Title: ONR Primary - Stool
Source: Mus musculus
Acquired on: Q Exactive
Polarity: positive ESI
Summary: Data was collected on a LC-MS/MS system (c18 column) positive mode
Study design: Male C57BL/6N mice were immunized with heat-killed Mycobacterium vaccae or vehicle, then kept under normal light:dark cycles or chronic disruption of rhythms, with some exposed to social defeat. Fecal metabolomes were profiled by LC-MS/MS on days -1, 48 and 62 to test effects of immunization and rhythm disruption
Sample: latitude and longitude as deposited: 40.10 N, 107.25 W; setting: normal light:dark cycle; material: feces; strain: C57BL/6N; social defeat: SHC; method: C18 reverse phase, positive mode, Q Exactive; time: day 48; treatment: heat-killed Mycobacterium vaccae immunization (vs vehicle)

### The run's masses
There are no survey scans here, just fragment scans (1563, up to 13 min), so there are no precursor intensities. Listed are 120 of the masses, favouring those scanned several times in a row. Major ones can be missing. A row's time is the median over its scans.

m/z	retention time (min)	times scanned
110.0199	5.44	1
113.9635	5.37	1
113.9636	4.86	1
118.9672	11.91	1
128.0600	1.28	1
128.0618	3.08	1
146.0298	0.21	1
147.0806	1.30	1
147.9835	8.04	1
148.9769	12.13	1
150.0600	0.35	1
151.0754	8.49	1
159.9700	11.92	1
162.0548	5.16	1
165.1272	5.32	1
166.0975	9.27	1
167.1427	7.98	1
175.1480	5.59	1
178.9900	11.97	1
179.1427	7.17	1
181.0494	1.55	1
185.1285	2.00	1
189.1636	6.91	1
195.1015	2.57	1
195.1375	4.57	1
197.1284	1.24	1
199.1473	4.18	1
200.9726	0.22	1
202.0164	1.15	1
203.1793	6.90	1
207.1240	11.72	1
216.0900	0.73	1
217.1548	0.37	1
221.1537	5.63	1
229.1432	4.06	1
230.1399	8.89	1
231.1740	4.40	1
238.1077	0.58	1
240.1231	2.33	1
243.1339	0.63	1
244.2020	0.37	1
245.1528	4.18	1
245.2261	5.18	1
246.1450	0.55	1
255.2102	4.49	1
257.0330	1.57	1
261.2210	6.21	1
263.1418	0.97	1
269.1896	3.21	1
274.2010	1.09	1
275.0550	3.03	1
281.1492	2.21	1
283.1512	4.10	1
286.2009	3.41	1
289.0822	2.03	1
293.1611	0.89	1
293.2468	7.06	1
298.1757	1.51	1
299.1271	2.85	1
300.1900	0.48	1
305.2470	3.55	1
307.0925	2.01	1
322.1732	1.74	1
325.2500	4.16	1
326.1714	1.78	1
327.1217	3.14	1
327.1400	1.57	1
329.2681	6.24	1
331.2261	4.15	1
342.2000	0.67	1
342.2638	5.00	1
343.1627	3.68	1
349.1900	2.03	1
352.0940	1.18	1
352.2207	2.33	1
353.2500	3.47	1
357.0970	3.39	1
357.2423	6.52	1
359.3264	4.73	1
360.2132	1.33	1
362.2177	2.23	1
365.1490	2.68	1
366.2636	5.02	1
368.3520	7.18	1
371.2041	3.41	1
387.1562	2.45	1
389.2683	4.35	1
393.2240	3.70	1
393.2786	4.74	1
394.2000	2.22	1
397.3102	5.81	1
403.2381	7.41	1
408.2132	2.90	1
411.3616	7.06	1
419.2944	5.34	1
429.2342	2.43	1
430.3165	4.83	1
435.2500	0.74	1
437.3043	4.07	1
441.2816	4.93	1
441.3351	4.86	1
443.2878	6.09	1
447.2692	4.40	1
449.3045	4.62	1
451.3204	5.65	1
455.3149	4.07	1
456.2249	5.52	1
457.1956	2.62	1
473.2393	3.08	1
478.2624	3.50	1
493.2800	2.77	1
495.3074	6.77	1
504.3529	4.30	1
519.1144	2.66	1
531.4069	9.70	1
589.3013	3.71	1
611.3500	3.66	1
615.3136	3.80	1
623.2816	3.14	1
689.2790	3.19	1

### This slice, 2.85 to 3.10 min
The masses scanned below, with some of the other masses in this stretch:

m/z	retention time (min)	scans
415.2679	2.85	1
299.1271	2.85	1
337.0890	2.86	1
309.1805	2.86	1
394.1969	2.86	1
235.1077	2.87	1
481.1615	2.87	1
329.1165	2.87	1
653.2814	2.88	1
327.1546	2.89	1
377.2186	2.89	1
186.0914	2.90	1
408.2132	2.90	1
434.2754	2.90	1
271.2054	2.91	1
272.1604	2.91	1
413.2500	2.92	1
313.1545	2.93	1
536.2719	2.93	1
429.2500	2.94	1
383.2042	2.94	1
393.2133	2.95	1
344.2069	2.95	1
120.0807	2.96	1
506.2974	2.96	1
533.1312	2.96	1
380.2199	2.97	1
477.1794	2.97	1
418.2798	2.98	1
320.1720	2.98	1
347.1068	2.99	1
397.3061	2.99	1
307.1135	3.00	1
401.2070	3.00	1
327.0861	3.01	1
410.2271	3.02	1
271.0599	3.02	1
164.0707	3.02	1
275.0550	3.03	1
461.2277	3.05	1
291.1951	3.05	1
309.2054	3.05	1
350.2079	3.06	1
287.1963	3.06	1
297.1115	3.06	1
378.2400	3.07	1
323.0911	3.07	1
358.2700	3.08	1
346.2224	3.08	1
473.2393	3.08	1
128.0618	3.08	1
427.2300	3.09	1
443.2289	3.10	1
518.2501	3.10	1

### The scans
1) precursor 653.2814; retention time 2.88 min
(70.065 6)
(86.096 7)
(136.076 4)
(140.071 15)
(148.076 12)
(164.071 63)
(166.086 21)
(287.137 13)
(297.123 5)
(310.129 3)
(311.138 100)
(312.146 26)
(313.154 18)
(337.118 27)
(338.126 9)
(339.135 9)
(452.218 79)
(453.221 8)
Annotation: C36H40F3N2O6+ fits the precursor's mass; [M+H]+ of C36H39F3N2O6. Structure not assigned.
Annotated peaks: 70.065 C4H8N+; 86.096 C5H12N+; 140.071 C7H10NO2+; 164.071 C9H10NO2+; 166.086 C9H12NO2+; 287.137 C14H18F3N2O+; 311.138 C18H19N2O3+; 312.146 C15H22NO6+

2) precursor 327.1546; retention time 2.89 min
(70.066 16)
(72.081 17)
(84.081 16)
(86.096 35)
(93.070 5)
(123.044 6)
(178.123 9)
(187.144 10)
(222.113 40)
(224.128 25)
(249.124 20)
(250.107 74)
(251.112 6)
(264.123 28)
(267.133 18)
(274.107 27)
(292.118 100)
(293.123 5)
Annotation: Ion formula probably C15H23N2O6+. (p = 0.52).
Annotated peaks: 70.066 C4H8N+; 72.081 C4H10N+; 84.081 C5H10N+; 86.096 C5H12N+; 93.070 C7H9+; 123.044 C7H7O2+; 178.123 C11H16NO+; 187.144 C9H19N2O2+; 222.113 C12H16NO3+; 224.128 C12H18NO3+; 249.124 C13H17N2O3+; 250.107 C13H16NO4+; 264.123 C14H18NO4+; 267.133 C13H19N2O4+; 274.107 C15H16NO4+; 292.118 C15H18NO5+

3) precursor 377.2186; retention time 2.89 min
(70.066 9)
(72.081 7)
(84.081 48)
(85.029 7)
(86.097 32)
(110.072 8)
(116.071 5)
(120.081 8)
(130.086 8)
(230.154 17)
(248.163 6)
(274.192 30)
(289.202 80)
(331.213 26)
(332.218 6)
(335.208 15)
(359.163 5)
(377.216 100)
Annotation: Candidate ion formulas, none certain: C19H29N4O4+, score 0.34. Mass differences fit C2H2O to 335.208, CH2O2 to 331.213. Low-mass fragments fit 130.086 C6H12NO2+, 120.081 C8H10N+, 116.071 C5H10NO2+, 86.097 C5H12N+, 85.029 C4H5O2+, 84.081 C5H10N+, 72.081 C4H10N+, 70.066 C4H8N+. Often a marker: 86.097 (leucine or isoleucine immonium), 84.081 (lysine or pipecolate immonium); isomers are possible.

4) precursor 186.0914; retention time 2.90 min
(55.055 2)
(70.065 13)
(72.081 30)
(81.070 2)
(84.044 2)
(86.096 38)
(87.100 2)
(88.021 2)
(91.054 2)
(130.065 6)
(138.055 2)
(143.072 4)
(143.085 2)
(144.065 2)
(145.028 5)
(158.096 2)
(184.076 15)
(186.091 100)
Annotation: Level 4: C12H12NO+.
Annotated peaks: 55.055 C4H7+; 70.065 C4H8N+; 81.070 C6H9+; 84.044 C4H6NO+; 91.054 C7H7+; 130.065 C9H8N+; 143.072 C10H9N+•; 143.085 C11H11+; 158.096 C11H12N+; 186.091 C12H12NO+ (precursor)

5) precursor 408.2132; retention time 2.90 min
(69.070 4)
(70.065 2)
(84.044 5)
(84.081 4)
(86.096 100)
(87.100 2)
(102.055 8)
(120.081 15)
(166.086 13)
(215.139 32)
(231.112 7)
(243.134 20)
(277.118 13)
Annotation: [M+H]+ of C20H29N3O6; a weak lead is Ile-Glu-Phe, CCC(C)C(N)C(=O)NC(CCC(=O)O)C(=O)NC(Cc1ccccc1)C(=O)O or something close to it. (p = 0.53).
Ranked candidates for C20H29N3O6 [M+H]+: Ile-Glu-Phe, CCC(C)C(N)C(=O)NC(CCC(=O)O)C(=O)NC(Cc1ccccc1)C(=O)O: 0.34; Leu-Glu-Phe, CC(C)CC(N)C(=O)NC(CCC(=O)O)C(=O)NC(Cc1ccccc1)C(=O)O: 0.09; Glu-Ile-Phe, CCC(C)C(NC(=O)C(N)CCC(=O)O)C(=O)NC(Cc1ccccc1)C(=O)O: 0.04; none of these: 0.53
Annotated peaks: 69.070 C5H9+; 84.044 C4H6NO+; 84.081 C5H10N+; 86.096 C5H12N+; 102.055 C4H8NO2+; 120.081 C8H10N+; 166.086 C9H12NO2+; 215.139 C10H19N2O3+; 231.112 C13H15N2O2+; 243.134 C11H19N2O4+; 277.118 C14H17N2O4+

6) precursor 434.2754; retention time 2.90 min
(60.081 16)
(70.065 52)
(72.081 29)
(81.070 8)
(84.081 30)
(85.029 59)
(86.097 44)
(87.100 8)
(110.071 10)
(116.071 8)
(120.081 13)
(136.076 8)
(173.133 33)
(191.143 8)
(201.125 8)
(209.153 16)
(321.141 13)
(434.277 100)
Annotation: Candidate ion formulas, none certain: C21H40NO8+, score 0.45. Low-mass fragments fit 173.133 C13H17+, 136.076 C8H10NO+, 120.081 C8H10N+, 116.071 C5H10NO2+, 110.071 C5H8N3+, 86.097 C5H12N+, 85.029 C4H5O2+, 84.081 C5H10N+, 81.070 C6H9+, 72.081 C4H10N+, 70.065 C4H8N+, 60.081 C3H10N+. Often a marker: 120.081 (phenylalanine immonium), 110.071 (histidine immonium), 86.097 (leucine or isoleucine immonium); isomers are possible.

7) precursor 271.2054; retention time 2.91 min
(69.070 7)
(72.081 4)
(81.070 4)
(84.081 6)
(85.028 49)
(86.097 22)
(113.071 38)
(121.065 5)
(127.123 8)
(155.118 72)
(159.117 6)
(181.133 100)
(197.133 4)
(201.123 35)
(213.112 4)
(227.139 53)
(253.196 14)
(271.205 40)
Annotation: Mass differences fit H2O to 253.196. Low-mass fragments fit 159.117 C12H15+, 121.065 C8H9O+, 69.070 C5H9+.

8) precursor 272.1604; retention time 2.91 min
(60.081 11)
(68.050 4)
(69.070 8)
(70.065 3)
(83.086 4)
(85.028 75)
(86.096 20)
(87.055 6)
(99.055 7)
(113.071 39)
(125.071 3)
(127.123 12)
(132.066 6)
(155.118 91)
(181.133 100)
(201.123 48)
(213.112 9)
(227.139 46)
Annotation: C12H22N3O4+; most likely C12H21N3O4 as [M+H]+. No structure assigned. (p = 0.76).
Annotated peaks: 60.081 C3H10N+; 69.070 C5H9+; 85.028 C4H5O2+; 86.096 C5H12N+; 87.055 C3H7N2O+; 99.055 C4H7N2O+; 113.071 C5H9N2O+; 127.123 C7H15N2+; 132.066 C5H10NO3+; 155.118 C8H15N2O+; 181.133 C10H17N2O+; 201.123 C9H17N2O3+; 213.112 C11H17O4+; 227.139 C11H19N2O3+

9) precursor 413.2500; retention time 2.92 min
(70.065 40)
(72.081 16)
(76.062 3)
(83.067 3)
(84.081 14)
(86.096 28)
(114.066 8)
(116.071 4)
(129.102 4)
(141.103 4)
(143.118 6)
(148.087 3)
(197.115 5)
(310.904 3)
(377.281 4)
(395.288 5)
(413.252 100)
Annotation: Candidate ion formulas, none certain: C18H33N6O5+, score 0.20. Low-mass fragments fit 143.118 C7H15N2O+, 141.103 C7H13N2O+, 129.102 C6H13N2O+, 116.071 C5H10NO2+, 114.066 C4H8N3O+, 86.096 C5H12N+, 84.081 C5H10N+, 72.081 C4H10N+, 70.065 C4H8N+. Often a marker: 86.096 (leucine or isoleucine immonium), 84.081 (lysine or pipecolate immonium), 70.065 (proline immonium); isomers are possible.

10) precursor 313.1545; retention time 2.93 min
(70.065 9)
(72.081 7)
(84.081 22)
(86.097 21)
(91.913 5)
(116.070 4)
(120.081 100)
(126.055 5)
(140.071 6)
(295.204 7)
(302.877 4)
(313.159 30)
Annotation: Composition C18H21N2O3+; not identified further. (p = 1.00).
Annotated peaks: 70.065 C4H8N+; 72.081 C4H10N+; 84.081 C5H10N+; 86.097 C5H12N+; 116.070 C5H10NO2+; 120.081 C8H10N+; 126.055 C6H8NO2+; 140.071 C7H10NO2+

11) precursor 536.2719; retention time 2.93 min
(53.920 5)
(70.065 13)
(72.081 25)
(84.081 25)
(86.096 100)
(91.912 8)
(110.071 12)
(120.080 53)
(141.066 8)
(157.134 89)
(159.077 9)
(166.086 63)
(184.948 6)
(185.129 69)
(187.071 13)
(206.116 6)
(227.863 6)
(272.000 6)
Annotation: Low-mass fragments fit 159.077 C6H11N2O3+, 157.134 C8H17N2O+, 141.066 C6H9N2O2+, 120.080 C8H10N+, 110.071 C5H8N3+, 86.096 C5H12N+, 84.081 C5H10N+, 72.081 C4H10N+, 70.065 C4H8N+. Often a marker: 120.080 (phenylalanine immonium), 86.096 (leucine or isoleucine immonium), 84.081 (lysine or pipecolate immonium); isomers are possible.

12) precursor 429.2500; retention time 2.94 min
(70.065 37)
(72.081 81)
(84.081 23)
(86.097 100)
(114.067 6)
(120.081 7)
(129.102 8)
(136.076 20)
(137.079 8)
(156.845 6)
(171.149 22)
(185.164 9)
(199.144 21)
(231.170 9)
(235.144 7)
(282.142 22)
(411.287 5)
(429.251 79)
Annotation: Ion formula probably C23H33N4O4+. Another ion of the same compound would help confirm this. (p = 0.66).
Annotated peaks: 70.065 C4H8N+; 72.081 C4H10N+; 84.081 C5H10N+; 86.097 C5H12N+; 114.067 C4H8N3O+; 120.081 C8H10N+; 129.102 C6H13N2O+; 136.076 C8H10NO+; 171.149 C9H19N2O+; 185.164 C10H21N2O+; 199.144 C10H19N2O2+; 231.170 C11H23N2O3+; 235.144 C13H19N2O2+; 429.251 C23H33N4O4+ (precursor)

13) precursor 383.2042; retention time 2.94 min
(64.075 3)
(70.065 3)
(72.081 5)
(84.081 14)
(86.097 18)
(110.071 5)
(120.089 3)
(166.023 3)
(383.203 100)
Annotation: Low-mass fragments fit 110.071 C5H8N3+, 86.097 C5H12N+, 84.081 C5H10N+, 72.081 C4H10N+, 70.065 C4H8N+. Often a marker: 110.071 (histidine immonium), 86.097 (leucine or isoleucine immonium), 84.081 (lysine or pipecolate immonium); isomers are possible.

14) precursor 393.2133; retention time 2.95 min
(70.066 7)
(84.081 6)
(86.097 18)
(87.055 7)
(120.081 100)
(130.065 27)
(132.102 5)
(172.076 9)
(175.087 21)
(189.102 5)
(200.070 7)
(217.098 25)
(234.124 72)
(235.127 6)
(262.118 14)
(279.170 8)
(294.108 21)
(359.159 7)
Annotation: [M+H]+ of C19H28N4O5; a weak lead is Asn-Phe-Leu, CC(C)CC(NC(=O)C(Cc1ccccc1)NC(=O)C(N)CC(N)=O)C(=O)O or something close to it. (p = 0.53).
Ranked candidates for C19H28N4O5 [M+H]+: Asn-Phe-Leu, CC(C)CC(NC(=O)C(Cc1ccccc1)NC(=O)C(N)CC(N)=O)C(=O)O: 0.32; Asn-Phe-Ile, CCC(C)C(NC(=O)C(Cc1ccccc1)NC(=O)C(N)CC(N)=O)C(=O)O: 0.09; none of these: 0.59
Annotated peaks: 70.066 C4H8N+; 84.081 C5H10N+; 86.097 C5H12N+; 87.055 C3H7N2O+; 120.081 C8H10N+; 130.065 C9H8N+; 132.102 C6H14NO2+; 172.076 C11H10NO+; 175.087 C10H11N2O+; 189.102 C11H13N2O+; 200.070 C12H10NO2+; 217.098 C12H13N2O2+; 234.124 C12H16N3O2+; 262.118 C13H16N3O3+; 279.170 C15H23N2O3+; 294.108 C13H16N3O5+

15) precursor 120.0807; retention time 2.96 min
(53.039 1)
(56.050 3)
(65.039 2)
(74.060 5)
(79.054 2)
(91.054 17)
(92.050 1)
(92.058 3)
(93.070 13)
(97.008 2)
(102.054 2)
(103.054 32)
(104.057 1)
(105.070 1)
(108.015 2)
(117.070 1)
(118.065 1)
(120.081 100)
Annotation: Composition C8H10N+; not identified further. (p = 1.00).
Annotated peaks: 56.050 C3H6N+; 65.039 C5H5+; 79.054 C6H7+; 91.054 C7H7+; 93.070 C7H9+; 103.054 C8H7+; 120.081 C8H10N+ (precursor)

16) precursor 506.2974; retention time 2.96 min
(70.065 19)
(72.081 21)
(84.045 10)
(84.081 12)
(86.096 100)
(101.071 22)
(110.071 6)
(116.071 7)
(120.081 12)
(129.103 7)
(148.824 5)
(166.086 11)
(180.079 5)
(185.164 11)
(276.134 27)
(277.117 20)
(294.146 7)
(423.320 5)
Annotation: C25H40N5O6+; most likely C25H39N5O6 as [M+H]+. No structure assigned. (p = 0.96).
Ranked candidates for C25H39N5O6 [M+H]+: CCC(C)C(N)C(=O)NC(C(=O)NC(CCC(N)=O)C(=O)NC(Cc1ccccc1)C(=O)O)C(C)C (in silico): 0.20; none of these: 0.80
Annotated peaks: 70.065 C4H8N+; 72.081 C4H10N+; 84.045 C4H6NO+; 84.081 C5H10N+; 86.096 C5H12N+; 101.071 C4H9N2O+; 110.071 C5H8N3+; 116.071 C5H10NO2+; 120.081 C8H10N+; 129.103 C6H13N2O+; 166.086 C9H12NO2+; 185.164 C10H21N2O+; 276.134 C14H18N3O3+; 277.117 C12H15N5O3+•; 294.146 C14H20N3O4+

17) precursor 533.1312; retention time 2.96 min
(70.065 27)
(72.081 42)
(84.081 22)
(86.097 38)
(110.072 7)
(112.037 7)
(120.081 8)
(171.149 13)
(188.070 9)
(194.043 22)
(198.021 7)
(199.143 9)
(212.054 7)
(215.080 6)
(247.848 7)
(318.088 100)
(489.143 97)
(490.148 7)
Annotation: Mass differences fit CO2 to 489.143. Low-mass fragments fit 171.149 C9H19N2O+, 120.081 C8H10N+, 86.097 C5H12N+, 84.081 C5H10N+, 72.081 C4H10N+, 70.065 C4H8N+. Often a marker: 86.097 (leucine or isoleucine immonium), 84.081 (lysine or pipecolate immonium), 70.065 (proline immonium); isomers are possible.

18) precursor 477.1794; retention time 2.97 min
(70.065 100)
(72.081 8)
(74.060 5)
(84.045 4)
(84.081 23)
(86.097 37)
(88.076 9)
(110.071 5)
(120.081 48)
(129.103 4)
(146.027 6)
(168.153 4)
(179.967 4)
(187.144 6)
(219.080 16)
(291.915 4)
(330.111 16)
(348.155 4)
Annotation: Candidate ion formulas, none certain: C22H29N4O6S+, score 0.20. Low-mass fragments fit 120.081 C8H10N+, 88.076 C4H10NO+, 86.097 C5H12N+, 84.081 C5H10N+, 74.060 C3H8NO+, 72.081 C4H10N+, 70.065 C4H8N+. Often a marker: 120.081 (phenylalanine immonium), 86.097 (leucine or isoleucine immonium), 84.081 (lysine or pipecolate immonium); isomers are possible.

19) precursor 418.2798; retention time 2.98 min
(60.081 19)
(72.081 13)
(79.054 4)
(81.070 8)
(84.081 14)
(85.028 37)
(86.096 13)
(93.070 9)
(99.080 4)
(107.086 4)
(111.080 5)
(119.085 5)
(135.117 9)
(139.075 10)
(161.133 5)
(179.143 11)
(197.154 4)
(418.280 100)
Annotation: C21H40NO7+; most likely C21H39NO7 as [M+H]+. No structure assigned. (p = 0.91).
Annotated peaks: 60.081 C3H10N+; 72.081 C4H10N+; 79.054 C6H7+; 81.070 C6H9+; 84.081 C5H10N+; 85.028 C4H5O2+; 86.096 C5H12N+; 93.070 C7H9+; 99.080 C6H11O+; 107.086 C8H11+; 111.080 C7H11O+; 119.085 C9H11+; 135.117 C10H15+; 139.075 C8H11O2+; 161.133 C12H17+; 179.143 C12H19O+; 197.154 C12H21O2+; 418.280 C21H40NO7+ (precursor)

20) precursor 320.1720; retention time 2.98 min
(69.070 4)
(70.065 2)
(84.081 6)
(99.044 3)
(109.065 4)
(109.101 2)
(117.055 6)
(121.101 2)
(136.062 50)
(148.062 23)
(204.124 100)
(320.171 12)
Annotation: C15H22N5O3+; most likely C15H21N5O3 as [M+H]+. No structure assigned. (p = 0.98).
Annotated peaks: 84.081 C5H10N+; 109.065 C7H9O+; 117.055 C5H9O3+; 136.062 C5H6N5+; 148.062 C6H6N5+; 204.124 C10H14N5+; 320.171 C15H22N5O3+ (precursor)

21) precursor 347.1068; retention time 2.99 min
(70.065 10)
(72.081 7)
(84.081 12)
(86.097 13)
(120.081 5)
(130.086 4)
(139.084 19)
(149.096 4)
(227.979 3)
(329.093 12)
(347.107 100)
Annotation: Candidate ion formulas, none certain: C11H20N2NaO9+, score 0.50. If right, neutral C11H20N2O9, [M+Na]+. Assuming C11H20N2NaO9+: fragments: 149.096 C10H13O+, 139.084 C5H12N2NaO+, 130.086 C6H12NO2+, 120.081 C8H10N+, 86.097 C5H12N+, 84.081 C5H10N+, 72.081 C4H10N+, 70.065 C4H8N+.

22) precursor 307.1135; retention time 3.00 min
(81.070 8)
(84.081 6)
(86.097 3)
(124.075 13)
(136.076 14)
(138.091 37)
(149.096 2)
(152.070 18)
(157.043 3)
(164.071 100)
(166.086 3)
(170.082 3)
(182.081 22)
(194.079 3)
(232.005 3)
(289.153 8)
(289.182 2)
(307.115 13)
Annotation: Candidate ion formulas, none certain: C11H19N2O8+, score 0.85. If right, neutral C11H18N2O8, [M+H]+. Assuming C11H19N2O8+: fragment formulas: 182.081 C9H12NO3+, 164.071 C9H10NO2+, 152.070 C8H10NO2+, 138.091 C8H12NO+, 136.076 C8H10NO+, 124.075 C7H10NO+, 84.081 C5H10N+, 81.070 C6H9+.

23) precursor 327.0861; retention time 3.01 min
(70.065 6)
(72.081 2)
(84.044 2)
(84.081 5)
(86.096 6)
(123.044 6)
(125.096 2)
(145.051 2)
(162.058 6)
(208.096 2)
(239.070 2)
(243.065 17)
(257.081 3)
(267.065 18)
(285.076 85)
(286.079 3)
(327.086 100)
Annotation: Composition C18H15O6+; not identified further. (p = 0.99).
Annotated peaks: 123.044 C7H7O2+; 243.065 C14H11O4+; 267.065 C16H11O4+; 285.076 C16H13O5+; 327.086 C18H15O6+ (precursor)

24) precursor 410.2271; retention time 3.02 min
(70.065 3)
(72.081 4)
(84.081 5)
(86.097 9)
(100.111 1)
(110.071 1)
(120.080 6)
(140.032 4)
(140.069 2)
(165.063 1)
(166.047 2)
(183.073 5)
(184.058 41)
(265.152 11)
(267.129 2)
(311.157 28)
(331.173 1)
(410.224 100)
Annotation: Low-mass fragments fit 120.080 C8H10N+, 86.097 C5H12N+, 84.081 C5H10N+, 72.081 C4H10N+, 70.065 C4H8N+. Often a marker: 86.097 (leucine or isoleucine immonium); isomers are possible.

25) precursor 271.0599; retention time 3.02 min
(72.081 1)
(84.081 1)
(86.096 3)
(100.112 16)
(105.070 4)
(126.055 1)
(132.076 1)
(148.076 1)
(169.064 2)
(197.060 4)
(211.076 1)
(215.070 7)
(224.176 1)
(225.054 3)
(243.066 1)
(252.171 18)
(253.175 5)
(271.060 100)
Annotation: Mass differences fit CH2O2 to 225.054, C2H2O3 to 197.060. Low-mass fragments fit 126.055 C6H8NO2+, 86.096 C5H12N+, 84.081 C5H10N+. Often a marker: 86.096 (leucine or isoleucine immonium); isomers are possible.

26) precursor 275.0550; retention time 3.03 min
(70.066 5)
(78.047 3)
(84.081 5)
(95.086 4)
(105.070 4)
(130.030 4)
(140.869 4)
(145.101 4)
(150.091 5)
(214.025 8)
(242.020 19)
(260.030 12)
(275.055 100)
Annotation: Low-mass fragments fit 105.070 C8H9+, 84.081 C5H10N+, 70.066 C4H8N+. Often a marker: 84.081 (lysine or pipecolate immonium), 70.066 (proline immonium); isomers are possible.

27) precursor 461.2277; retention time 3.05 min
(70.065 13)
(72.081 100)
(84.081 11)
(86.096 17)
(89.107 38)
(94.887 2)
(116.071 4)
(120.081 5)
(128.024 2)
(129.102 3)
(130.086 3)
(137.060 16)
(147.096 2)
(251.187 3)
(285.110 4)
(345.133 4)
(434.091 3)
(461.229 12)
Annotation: Ion formula probably C24H33N2O7+. Another ion of the same compound would help confirm this. (p = 0.75).
Annotated peaks: 70.065 C4H8N+; 72.081 C4H10N+; 84.081 C5H10N+; 86.096 C5H12N+; 89.107 C4H13N2+; 116.071 C5H10NO2+; 120.081 C8H10N+; 137.060 C8H9O2+; 461.229 C24H33N2O7+ (precursor)

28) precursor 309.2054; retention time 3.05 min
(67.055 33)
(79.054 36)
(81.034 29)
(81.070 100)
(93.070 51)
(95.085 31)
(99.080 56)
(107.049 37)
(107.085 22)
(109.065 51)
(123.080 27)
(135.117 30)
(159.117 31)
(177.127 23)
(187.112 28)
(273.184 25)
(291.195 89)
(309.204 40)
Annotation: Mass differences fit H2O to 291.195, 2 H2O to 273.184. Low-mass fragments fit 159.117 C12H15+, 135.117 C10H15+, 123.080 C8H11O+, 109.065 C7H9O+, 107.085 C8H11+, 107.049 C7H7O+, 95.085 C7H11+, 93.070 C7H9+, 81.070 C6H9+, 81.034 C5H5O+, 79.054 C6H7+, 67.055 C5H7+.

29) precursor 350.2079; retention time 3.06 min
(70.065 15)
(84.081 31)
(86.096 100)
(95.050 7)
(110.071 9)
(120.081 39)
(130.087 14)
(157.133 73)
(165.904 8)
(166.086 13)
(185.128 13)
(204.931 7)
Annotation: C18H28N3O4+; most likely C18H27N3O4 as [M+H]+. No structure assigned. (p = 0.96). Likely class: Polypeptides.
Ranked candidates for C18H27N3O4 [M+H]+: Ala-Ile-Phe, CCC(C)C(NC(=O)C(C)N)C(=O)NC(Cc1ccccc1)C(=O)O: 0.08; Leu-Ala-Phe, CC(C)CC(N)C(=O)NC(C)C(=O)NC(Cc1ccccc1)C(=O)O: 0.05; none of these: 0.87
Annotated peaks: 70.065 C4H8N+; 84.081 C5H10N+; 86.096 C5H12N+; 95.050 C6H7O+; 110.071 C5H8N3+; 120.081 C8H10N+; 130.087 C6H12NO2+; 157.133 C8H17N2O+; 166.086 C9H12NO2+; 185.128 C9H17N2O2+

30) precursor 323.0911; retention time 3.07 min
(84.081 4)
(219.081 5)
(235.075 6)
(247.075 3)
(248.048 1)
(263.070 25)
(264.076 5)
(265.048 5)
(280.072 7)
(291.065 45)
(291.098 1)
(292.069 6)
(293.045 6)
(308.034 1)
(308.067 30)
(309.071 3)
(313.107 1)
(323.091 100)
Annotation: Composition C19H15O5+; not identified further. (p = 1.00).
Annotated peaks: 219.081 C16H11O+; 235.075 C16H11O2+; 247.075 C17H11O2+; 263.070 C17H11O3+; 265.048 C16H9O4+; 280.072 C17H12O4+•; 291.065 C18H11O4+; 293.045 C17H9O5+; 308.067 C18H12O5+•; 323.091 C19H15O5+ (precursor)

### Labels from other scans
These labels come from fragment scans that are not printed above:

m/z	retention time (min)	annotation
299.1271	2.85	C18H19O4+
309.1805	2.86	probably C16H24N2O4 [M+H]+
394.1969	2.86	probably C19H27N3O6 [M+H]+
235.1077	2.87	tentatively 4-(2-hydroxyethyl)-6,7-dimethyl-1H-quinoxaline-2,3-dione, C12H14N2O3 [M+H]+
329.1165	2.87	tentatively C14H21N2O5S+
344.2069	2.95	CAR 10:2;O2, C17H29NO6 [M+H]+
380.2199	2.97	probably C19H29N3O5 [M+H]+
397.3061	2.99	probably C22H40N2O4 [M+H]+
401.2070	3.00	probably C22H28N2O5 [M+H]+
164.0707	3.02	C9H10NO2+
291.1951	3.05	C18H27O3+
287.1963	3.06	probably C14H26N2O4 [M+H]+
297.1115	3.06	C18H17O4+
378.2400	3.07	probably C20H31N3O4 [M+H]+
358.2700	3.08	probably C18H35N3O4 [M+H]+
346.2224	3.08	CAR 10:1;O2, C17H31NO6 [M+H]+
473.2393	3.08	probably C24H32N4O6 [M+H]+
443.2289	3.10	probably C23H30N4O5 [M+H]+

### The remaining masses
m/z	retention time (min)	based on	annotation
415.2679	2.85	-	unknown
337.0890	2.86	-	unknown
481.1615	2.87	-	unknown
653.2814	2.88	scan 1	probably C36H39F3N2O6 [M+H]+
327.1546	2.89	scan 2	tentatively C15H23N2O6+
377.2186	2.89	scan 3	unknown
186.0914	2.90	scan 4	C12H12NO+
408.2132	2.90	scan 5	tentatively Ile-Glu-Phe or an isomer, C20H29N3O6 [M+H]+
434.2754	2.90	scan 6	unknown
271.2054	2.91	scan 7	unknown
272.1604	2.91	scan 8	probably C12H21N3O4 [M+H]+
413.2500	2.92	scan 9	unknown
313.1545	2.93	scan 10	C18H21N2O3+
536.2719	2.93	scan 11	unknown
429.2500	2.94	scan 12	tentatively C23H33N4O4+
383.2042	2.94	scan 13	unknown
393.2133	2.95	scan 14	tentatively Asn-Phe-Leu or an isomer, C19H28N4O5 [M+H]+
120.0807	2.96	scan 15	C8H10N+
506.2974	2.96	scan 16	probably C25H39N5O6 [M+H]+
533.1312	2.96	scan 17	unknown
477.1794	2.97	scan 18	unknown
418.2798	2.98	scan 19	probably C21H39NO7 [M+H]+
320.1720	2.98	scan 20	probably C15H21N5O3 [M+H]+
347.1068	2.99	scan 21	unknown
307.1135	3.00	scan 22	unknown
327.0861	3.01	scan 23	C18H15O6+
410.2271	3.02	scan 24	unknown
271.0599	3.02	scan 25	unknown
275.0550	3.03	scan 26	unknown
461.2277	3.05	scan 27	tentatively C24H33N2O7+
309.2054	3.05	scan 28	unknown
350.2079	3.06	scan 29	probably C18H27N3O4 [M+H]+
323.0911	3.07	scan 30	C19H15O5+
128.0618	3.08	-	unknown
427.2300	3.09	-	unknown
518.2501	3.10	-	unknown